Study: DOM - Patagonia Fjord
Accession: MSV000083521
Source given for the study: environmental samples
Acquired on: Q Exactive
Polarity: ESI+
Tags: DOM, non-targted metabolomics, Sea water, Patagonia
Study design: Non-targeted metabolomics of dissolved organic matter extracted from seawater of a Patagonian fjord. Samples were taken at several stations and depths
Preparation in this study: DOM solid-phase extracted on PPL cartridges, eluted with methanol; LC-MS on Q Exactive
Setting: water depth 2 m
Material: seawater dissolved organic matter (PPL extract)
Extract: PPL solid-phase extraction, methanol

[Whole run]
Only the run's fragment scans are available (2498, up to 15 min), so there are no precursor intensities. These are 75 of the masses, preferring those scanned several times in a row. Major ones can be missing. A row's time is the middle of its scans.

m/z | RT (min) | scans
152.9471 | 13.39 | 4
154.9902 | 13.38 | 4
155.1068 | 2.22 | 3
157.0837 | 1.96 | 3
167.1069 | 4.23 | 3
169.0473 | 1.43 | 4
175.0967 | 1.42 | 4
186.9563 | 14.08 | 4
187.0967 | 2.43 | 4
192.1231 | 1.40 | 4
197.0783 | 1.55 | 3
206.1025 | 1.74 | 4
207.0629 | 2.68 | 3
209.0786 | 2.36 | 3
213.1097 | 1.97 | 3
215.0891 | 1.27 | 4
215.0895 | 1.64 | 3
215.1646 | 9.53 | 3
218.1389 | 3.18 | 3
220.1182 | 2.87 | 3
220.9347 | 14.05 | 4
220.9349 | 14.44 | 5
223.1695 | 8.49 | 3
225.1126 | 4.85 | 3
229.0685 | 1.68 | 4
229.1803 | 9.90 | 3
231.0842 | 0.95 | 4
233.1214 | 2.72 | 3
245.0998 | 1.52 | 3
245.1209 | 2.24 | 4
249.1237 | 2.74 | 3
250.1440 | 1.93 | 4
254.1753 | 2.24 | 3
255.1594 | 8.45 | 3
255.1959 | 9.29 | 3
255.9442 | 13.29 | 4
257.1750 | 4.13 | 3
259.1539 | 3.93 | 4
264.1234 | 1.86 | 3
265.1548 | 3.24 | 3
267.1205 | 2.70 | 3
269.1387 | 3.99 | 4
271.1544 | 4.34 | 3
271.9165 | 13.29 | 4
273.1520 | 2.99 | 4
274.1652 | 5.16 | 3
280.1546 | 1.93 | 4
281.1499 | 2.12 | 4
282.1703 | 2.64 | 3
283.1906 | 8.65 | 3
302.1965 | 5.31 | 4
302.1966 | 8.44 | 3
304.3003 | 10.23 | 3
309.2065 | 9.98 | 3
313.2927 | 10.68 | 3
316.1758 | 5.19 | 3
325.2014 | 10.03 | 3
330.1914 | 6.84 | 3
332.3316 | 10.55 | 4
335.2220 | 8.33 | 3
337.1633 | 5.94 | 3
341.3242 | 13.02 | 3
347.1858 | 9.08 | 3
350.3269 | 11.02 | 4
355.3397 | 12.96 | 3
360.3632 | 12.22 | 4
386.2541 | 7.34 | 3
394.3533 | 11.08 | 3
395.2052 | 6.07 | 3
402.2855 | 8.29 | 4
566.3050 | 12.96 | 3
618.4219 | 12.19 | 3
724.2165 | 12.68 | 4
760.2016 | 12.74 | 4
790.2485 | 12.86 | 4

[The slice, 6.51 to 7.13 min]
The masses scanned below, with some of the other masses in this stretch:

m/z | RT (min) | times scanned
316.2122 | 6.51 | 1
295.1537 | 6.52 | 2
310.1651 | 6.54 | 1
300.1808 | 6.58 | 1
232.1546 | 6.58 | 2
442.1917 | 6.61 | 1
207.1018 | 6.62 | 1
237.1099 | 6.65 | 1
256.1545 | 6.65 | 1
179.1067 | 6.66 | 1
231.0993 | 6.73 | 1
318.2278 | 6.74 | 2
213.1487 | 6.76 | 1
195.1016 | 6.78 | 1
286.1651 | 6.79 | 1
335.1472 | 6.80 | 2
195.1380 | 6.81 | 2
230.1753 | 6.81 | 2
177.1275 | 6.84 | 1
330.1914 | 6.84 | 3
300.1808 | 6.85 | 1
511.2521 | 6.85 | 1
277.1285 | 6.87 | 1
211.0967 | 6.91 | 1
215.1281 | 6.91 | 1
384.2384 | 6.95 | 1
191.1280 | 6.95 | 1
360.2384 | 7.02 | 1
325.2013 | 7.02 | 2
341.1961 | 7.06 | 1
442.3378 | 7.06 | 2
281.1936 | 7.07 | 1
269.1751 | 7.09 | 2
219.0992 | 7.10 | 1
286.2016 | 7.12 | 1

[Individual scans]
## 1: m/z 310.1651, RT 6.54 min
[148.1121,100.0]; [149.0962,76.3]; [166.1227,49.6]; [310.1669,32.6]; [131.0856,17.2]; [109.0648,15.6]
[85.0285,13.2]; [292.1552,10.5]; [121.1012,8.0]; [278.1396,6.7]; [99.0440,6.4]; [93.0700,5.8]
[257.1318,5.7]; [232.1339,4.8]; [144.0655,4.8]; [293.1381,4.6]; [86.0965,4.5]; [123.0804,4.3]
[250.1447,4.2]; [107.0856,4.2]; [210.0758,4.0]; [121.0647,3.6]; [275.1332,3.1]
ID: Composition C16H24NO5+; not identified further. Confidence 0.99.
Fragment ions: 85.0285 C4H5O2+; 86.0965 C5H12N+; 93.0700 C7H9+; 99.0440 C5H7O2+; 107.0856 C8H11+; 109.0648 C7H9O+; 131.0856 C10H11+; 144.0655 C6H10NO3+; 148.1121 C10H14N+; 166.1227 C10H16NO+; 210.0758 C10H12NO4+; 232.1339 C14H18NO2+; 250.1447 C14H20NO3+; 278.1396 C15H20NO4+; 292.1552 C16H22NO4+; 293.1381 C16H21O5+; 310.1669 C16H24NO5+ precursor

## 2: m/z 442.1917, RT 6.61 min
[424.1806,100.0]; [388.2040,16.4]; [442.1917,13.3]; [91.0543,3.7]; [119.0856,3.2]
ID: Level 4: C17H31NO12 | [M+H]+.
Fragment ions: 424.1806 C17H30NO11+; 442.1917 C17H32NO12+ precursor

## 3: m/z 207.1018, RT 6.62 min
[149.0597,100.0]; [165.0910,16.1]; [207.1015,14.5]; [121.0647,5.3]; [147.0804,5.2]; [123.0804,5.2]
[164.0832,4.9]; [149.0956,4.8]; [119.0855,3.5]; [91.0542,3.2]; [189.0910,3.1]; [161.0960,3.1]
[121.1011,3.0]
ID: Composition C12H15O3+; not identified further. Confidence 1.00.
Fragment ions: 121.0647 C8H9O+; 147.0804 C10H11O+; 149.0597 C9H9O2+; 165.0910 C10H13O2+; 207.1015 C12H15O3+ precursor

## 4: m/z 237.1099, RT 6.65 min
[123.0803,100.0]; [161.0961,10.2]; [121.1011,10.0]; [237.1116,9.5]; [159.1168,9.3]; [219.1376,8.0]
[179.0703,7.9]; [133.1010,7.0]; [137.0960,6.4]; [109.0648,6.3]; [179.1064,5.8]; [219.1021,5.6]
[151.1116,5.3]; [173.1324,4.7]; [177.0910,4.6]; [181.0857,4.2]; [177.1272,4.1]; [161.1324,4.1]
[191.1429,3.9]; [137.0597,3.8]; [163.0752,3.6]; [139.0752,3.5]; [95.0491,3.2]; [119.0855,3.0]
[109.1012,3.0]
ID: C11H18NaO4+; most likely C11H18O4 as [M+Na]+. No structure assigned. Another ion of the same compound would help confirm this. Confidence 0.92.
Fragment ions: 109.0648 C7H9O+; 137.0960 C9H13O+; 151.1116 C10H15O+; 161.0961 C11H13O+; 177.0910 C11H13O2+; 179.1064 C11H15O2+; 181.0857 C10H13O3+; 237.1116 C11H18NaO4+ precursor

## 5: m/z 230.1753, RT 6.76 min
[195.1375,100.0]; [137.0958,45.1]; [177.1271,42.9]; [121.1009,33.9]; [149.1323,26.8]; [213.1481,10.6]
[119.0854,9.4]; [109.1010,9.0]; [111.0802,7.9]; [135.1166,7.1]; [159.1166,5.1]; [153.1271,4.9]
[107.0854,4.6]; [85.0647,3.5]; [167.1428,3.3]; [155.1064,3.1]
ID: C12H24NO3+; most likely C12H20O3 as [M+NH4]+. No structure assigned. Confidence 0.97.
Fragment ions: 107.0854 C8H11+; 109.1010 C8H13+; 111.0802 C7H11O+; 119.0854 C9H11+; 135.1166 C10H15+; 137.0958 C9H13O+; 149.1323 C11H17+; 153.1271 C10H17O+; 159.1166 C12H15+; 177.1271 C12H17O+; 195.1375 C12H19O2+; 213.1481 C12H21O3+

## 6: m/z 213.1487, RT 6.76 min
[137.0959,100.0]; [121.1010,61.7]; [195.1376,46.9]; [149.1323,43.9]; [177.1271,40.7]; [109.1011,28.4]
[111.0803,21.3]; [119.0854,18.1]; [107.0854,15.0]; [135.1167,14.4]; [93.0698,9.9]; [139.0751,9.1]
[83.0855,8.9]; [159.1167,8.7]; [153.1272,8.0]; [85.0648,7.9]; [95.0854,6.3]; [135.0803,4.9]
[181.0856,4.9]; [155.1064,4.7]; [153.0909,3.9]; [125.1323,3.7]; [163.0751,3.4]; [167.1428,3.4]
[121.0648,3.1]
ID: Elutes with scan 5, and the two masses fit one molecule, C12H20O3, as [M+NH4]+ there and [M+H]+ here. That would make the ion C12H21O3+.
Fragment ions: 93.0698 C7H9+; 95.0854 C7H11+; 107.0854 C8H11+; 109.1011 C8H13+; 111.0803 C7H11O+; 119.0854 C9H11+; 125.1323 C9H17+; 135.1167 C10H15+; 137.0959 C9H13O+; 139.0751 C8H11O2+; 149.1323 C11H17+; 153.0909 C9H13O2+; 153.1272 C10H17O+; 159.1167 C12H15+; 167.1428 C11H19O+; 177.1271 C12H17O+; 195.1376 C12H19O2+

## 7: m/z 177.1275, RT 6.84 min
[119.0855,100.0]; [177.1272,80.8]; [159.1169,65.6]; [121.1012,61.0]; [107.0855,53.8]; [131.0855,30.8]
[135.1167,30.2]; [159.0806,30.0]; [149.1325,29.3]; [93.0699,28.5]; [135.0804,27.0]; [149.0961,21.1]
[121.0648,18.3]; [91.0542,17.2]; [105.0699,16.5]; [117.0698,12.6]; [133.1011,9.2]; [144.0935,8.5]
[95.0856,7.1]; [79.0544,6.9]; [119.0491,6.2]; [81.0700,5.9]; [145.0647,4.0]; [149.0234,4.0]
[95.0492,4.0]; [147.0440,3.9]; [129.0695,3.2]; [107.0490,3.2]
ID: Elutes with scan 5, and the two masses fit one molecule, C12H20O3, as [M+NH4]+ there and [M+H-2H2O]+ here. That would make the ion C12H17O+.
Fragment ions: 79.0544 C6H7+; 81.0700 C6H9+; 91.0542 C7H7+; 93.0699 C7H9+; 95.0856 C7H11+; 105.0699 C8H9+; 107.0855 C8H11+; 117.0698 C9H9+; 119.0491 C8H7O+; 119.0855 C9H11+; 121.0648 C8H9O+; 131.0855 C10H11+; 135.1167 C10H15+; 149.1325 C11H17+; 159.1169 C12H15+; 177.1272 C12H17O+ precursor

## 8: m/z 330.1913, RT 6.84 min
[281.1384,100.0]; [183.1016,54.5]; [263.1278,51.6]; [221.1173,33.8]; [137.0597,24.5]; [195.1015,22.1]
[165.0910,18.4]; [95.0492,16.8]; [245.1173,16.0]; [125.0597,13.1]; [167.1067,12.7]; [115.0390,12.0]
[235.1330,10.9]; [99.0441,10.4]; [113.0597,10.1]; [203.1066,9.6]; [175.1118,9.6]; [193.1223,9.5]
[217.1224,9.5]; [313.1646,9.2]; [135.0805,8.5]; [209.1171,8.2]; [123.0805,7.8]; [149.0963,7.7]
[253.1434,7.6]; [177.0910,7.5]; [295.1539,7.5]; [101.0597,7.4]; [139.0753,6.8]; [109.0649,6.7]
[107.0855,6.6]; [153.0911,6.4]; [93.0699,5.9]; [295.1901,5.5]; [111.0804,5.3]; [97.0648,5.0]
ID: C16H28NO6+; most likely C16H24O6 as [M+NH4]+. No structure assigned. Confidence 0.99.
Fragment ions: 93.0699 C7H9+; 95.0492 C6H7O+; 97.0648 C6H9O+; 99.0441 C5H7O2+; 101.0597 C5H9O2+; 107.0855 C8H11+; 109.0649 C7H9O+; 111.0804 C7H11O+; 113.0597 C6H9O2+; 115.0390 C5H7O3+; 125.0597 C7H9O2+; 137.0597 C8H9O2+; 139.0753 C8H11O2+; 153.0911 C9H13O2+; 165.0910 C10H13O2+; 167.1067 C10H15O2+; 175.1118 C12H15O+; 177.0910 C11H13O2+; 183.1016 C10H15O3+; 193.1223 C12H17O2+; 195.1015 C11H15O3+; 203.1066 C13H15O2+; 209.1171 C12H17O3+; 217.1224 C14H17O2+; 221.1173 C13H17O3+; 235.1330 C14H19O3+; 245.1173 C15H17O3+; 253.1434 C14H21O4+; 263.1278 C15H19O4+; 281.1384 C15H21O5+; 295.1539 C16H23O5+; 313.1646 C16H25O6+

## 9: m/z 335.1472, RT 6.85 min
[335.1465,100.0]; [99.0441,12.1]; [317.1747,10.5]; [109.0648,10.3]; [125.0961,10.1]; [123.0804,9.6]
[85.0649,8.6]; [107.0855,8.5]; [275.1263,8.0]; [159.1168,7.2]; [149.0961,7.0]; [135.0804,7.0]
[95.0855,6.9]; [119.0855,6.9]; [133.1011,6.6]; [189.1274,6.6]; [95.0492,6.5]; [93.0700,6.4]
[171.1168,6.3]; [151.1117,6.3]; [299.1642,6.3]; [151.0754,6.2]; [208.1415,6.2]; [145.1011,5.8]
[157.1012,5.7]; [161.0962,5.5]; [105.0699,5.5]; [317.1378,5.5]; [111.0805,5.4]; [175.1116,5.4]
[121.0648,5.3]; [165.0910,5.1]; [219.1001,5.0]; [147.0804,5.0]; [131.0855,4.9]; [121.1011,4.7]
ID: Elutes with scan 8, and together they fit one molecule, C16H24O6, as [M+NH4]+ there and [M+Na]+ here. So this ion is probably C16H24NaO6+.
Fragment ions: 85.0649 C5H9O+; 93.0700 C7H9+; 95.0492 C6H7O+; 95.0855 C7H11+; 99.0441 C5H7O2+; 105.0699 C8H9+; 107.0855 C8H11+; 109.0648 C7H9O+; 111.0805 C7H11O+; 119.0855 C9H11+; 121.0648 C8H9O+; 125.0961 C8H13O+; 131.0855 C10H11+; 145.1011 C11H13+; 147.0804 C10H11O+; 151.0754 C9H11O2+; 151.1117 C10H15O+; 157.1012 C12H13+; 159.1168 C12H15+; 161.0962 C11H13O+; 165.0910 C10H13O2+; 171.1168 C13H15+; 175.1116 C12H15O+; 189.1274 C13H17O+; 219.1001 C11H16NaO3+; 275.1263 C14H20NaO4+; 335.1465 C16H24NaO6+ precursor

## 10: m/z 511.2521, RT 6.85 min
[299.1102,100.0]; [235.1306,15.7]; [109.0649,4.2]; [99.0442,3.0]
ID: Formula candidates: C24H40NaO10+ 0.33.

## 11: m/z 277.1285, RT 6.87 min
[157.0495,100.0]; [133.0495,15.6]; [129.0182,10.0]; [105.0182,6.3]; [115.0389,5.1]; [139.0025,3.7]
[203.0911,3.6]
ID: [M+H]+, C12H20O7, CCOC(=O)CC(O)(CC(=O)OCC)C(=O)OCC, Triethyl citrate [level 2].
Fragment ions: 105.0182 C3H5O4+; 115.0389 C5H7O3+; 129.0182 C5H5O4+; 133.0495 C5H9O4+; 157.0495 C7H9O4+; 203.0911 C9H15O5+

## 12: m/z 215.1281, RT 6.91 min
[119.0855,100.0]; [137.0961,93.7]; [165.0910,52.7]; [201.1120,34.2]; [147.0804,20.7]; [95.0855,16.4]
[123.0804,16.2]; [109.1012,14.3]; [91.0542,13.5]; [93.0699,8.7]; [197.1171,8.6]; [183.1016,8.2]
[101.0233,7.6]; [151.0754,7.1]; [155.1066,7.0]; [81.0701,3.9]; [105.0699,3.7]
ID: C11H19O4+; most likely C11H18O4 as [M+H]+. No structure assigned. Confidence 0.99.
Candidates for C11H18O4 [M+H]+, with the chance of each: 3-cyclohexyl-4-methoxy-4-oxobutanoic acid, COC(=O)C(CC(=O)O)C1CCCCC1 0.08; 2-(cyclohexylmethyl)-3-methoxy-3-oxopropanoic acid, COC(=O)C(CC1CCCCC1)C(=O)O 0.04; none of these 0.88
Fragment ions: 91.0542 C7H7+; 93.0699 C7H9+; 95.0855 C7H11+; 101.0233 C4H5O3+; 109.1012 C8H13+; 119.0855 C9H11+; 137.0961 C9H13O+; 147.0804 C10H11O+; 151.0754 C9H11O2+; 155.1066 C9H15O2+; 165.0910 C10H13O2+; 183.1016 C10H15O3+; 197.1171 C11H17O3+; 201.1120 C10H17O4+

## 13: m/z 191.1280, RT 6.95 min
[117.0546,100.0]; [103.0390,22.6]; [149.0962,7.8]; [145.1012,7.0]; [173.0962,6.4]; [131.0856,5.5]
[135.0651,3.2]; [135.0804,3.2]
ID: C9H19O4+; most likely C9H18O4 as [M+H]+. No structure assigned. Confidence 0.93.
Fragment ions: 103.0390 C4H7O3+; 117.0546 C5H9O3+

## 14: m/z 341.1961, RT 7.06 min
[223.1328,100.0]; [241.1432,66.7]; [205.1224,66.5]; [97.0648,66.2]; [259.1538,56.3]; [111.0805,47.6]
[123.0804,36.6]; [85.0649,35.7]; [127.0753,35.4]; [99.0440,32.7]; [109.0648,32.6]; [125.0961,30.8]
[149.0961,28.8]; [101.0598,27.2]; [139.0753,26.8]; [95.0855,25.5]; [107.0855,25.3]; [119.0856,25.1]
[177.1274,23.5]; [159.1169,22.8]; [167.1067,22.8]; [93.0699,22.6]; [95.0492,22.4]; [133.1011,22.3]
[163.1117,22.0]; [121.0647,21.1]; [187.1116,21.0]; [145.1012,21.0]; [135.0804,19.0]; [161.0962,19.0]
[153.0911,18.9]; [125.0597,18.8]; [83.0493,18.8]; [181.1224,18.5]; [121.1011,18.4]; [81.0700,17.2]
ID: Composition C18H29O6+; not identified further. Confidence 0.98.
Fragment ions: 81.0700 C6H9+; 83.0493 C5H7O+; 85.0649 C5H9O+; 93.0699 C7H9+; 95.0492 C6H7O+; 95.0855 C7H11+; 97.0648 C6H9O+; 99.0440 C5H7O2+; 101.0598 C5H9O2+; 107.0855 C8H11+; 109.0648 C7H9O+; 111.0805 C7H11O+; 119.0856 C9H11+; 121.0647 C8H9O+; 125.0597 C7H9O2+; 125.0961 C8H13O+; 127.0753 C7H11O2+; 139.0753 C8H11O2+; 145.1012 C11H13+; 153.0911 C9H13O2+; 159.1169 C12H15+; 161.0962 C11H13O+; 163.1117 C11H15O+; 167.1067 C10H15O2+; 177.1274 C12H17O+; 181.1224 C11H17O2+; 187.1116 C13H15O+; 205.1224 C13H17O2+; 223.1328 C13H19O3+; 241.1432 C13H21O4+; 259.1538 C13H23O5+

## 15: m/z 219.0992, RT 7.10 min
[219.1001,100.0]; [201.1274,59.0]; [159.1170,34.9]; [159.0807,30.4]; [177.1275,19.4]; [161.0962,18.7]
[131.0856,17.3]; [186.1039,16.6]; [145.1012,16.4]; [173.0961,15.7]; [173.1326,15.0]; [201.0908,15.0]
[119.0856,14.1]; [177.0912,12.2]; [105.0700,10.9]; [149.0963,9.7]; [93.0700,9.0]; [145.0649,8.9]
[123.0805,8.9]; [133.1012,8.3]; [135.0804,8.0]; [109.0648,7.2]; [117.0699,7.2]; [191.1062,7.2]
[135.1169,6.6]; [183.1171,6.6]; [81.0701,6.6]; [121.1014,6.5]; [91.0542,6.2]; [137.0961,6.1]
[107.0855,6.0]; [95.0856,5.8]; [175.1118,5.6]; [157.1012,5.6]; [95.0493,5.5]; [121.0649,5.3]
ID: Composition C11H16NaO3+; not identified further. Another ion of the same compound would help confirm this. Confidence 0.98.
Fragment ions: 81.0701 C6H9+; 91.0542 C7H7+; 93.0700 C7H9+; 95.0493 C6H7O+; 95.0856 C7H11+; 105.0700 C8H9+; 107.0855 C8H11+; 109.0648 C7H9O+; 117.0699 C9H9+; 119.0856 C9H11+; 121.0649 C8H9O+; 131.0856 C10H11+; 135.1169 C10H15+; 137.0961 C9H13O+; 145.0649 C10H9O+; 145.1012 C11H13+; 159.0807 C11H11O+; 161.0962 C11H13O+; 177.0912 C11H13O2+; 219.1001 C11H16NaO3+ precursor

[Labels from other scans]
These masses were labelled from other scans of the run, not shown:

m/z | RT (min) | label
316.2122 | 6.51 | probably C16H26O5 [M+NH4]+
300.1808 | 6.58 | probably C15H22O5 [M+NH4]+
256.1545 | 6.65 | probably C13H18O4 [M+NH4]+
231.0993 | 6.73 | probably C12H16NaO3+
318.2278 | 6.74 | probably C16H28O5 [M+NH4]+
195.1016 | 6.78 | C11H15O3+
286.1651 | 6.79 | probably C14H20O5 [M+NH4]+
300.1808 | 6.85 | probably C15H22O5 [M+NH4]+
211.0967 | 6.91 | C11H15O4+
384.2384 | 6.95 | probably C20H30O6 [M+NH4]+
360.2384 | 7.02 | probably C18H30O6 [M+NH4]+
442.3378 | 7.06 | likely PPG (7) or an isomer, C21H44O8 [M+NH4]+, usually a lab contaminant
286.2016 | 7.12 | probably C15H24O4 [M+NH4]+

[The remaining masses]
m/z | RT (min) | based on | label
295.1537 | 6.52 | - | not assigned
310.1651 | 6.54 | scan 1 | C16H24NO5+
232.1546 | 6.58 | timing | probably [M+NH4]+ of the molecule that gives 237.1099 (C11H18O4)
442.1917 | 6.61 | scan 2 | probably C17H31NO12 [M+H]+
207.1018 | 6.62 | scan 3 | C12H15O3+
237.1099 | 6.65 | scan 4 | probably C11H18O4 [M+Na]+
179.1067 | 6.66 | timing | probably [M+H-2H2O]+ of the molecule that gives 237.1099 (C11H18O4)
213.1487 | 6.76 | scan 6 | probably C12H20O3 [M+H]+
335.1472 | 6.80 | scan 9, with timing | probably [M+Na]+ of the molecule that gives 330.1914 (C16H24O6)
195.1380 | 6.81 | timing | probably [M+H-H2O]+ of the molecule that gives 213.1487 (C12H20O3)
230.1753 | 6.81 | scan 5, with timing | probably [M+NH4]+ of the molecule that gives 213.1487 (C12H20O3)
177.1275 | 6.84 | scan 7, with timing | probably [M+H-2H2O]+ of the molecule that gives 213.1487 (C12H20O3)
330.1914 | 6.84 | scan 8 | probably C16H24O6 [M+NH4]+
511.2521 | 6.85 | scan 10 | not assigned
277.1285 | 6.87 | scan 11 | putatively Triethyl citrate, C12H20O7 [M+H]+, usually a lab contaminant
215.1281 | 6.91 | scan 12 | probably C11H18O4 [M+H]+
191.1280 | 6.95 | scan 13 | probably C9H18O4 [M+H]+
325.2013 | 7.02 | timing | probably [M+H-H2O]+ of the molecule that gives 360.2384 (C18H30O6)
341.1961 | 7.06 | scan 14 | C18H29O6+
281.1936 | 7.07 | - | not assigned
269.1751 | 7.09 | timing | probably [M+H]+ of the molecule that gives 286.2016 (C15H24O4)
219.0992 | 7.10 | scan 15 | probably C11H16NaO3+

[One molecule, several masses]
- At 6.65 min, 3 masses probably come from one molecule, C11H18O4: 237.1099 [M+Na]+, 232.1546 [M+NH4]+ and 179.1067 [M+H-2H2O]+.
- At 6.76 min, 4 masses probably come from one molecule, C12H20O3: 213.1487 [M+H]+, 230.1753 [M+NH4]+, 195.1380 [M+H-H2O]+ and 177.1275 [M+H-2H2O]+.
- At 6.84 min, 2 masses probably come from one molecule, C16H24O6: 330.1914 [M+NH4]+ and 335.1472 [M+Na]+.
- At 7.02 min, 2 masses probably come from one molecule, C18H30O6: 360.2384 [M+NH4]+ and 325.2013 [M+H-H2O]+.
- At 7.12 min, 2 masses probably come from one molecule, C15H24O4: 286.2016 [M+NH4]+ and 269.1751 [M+H]+.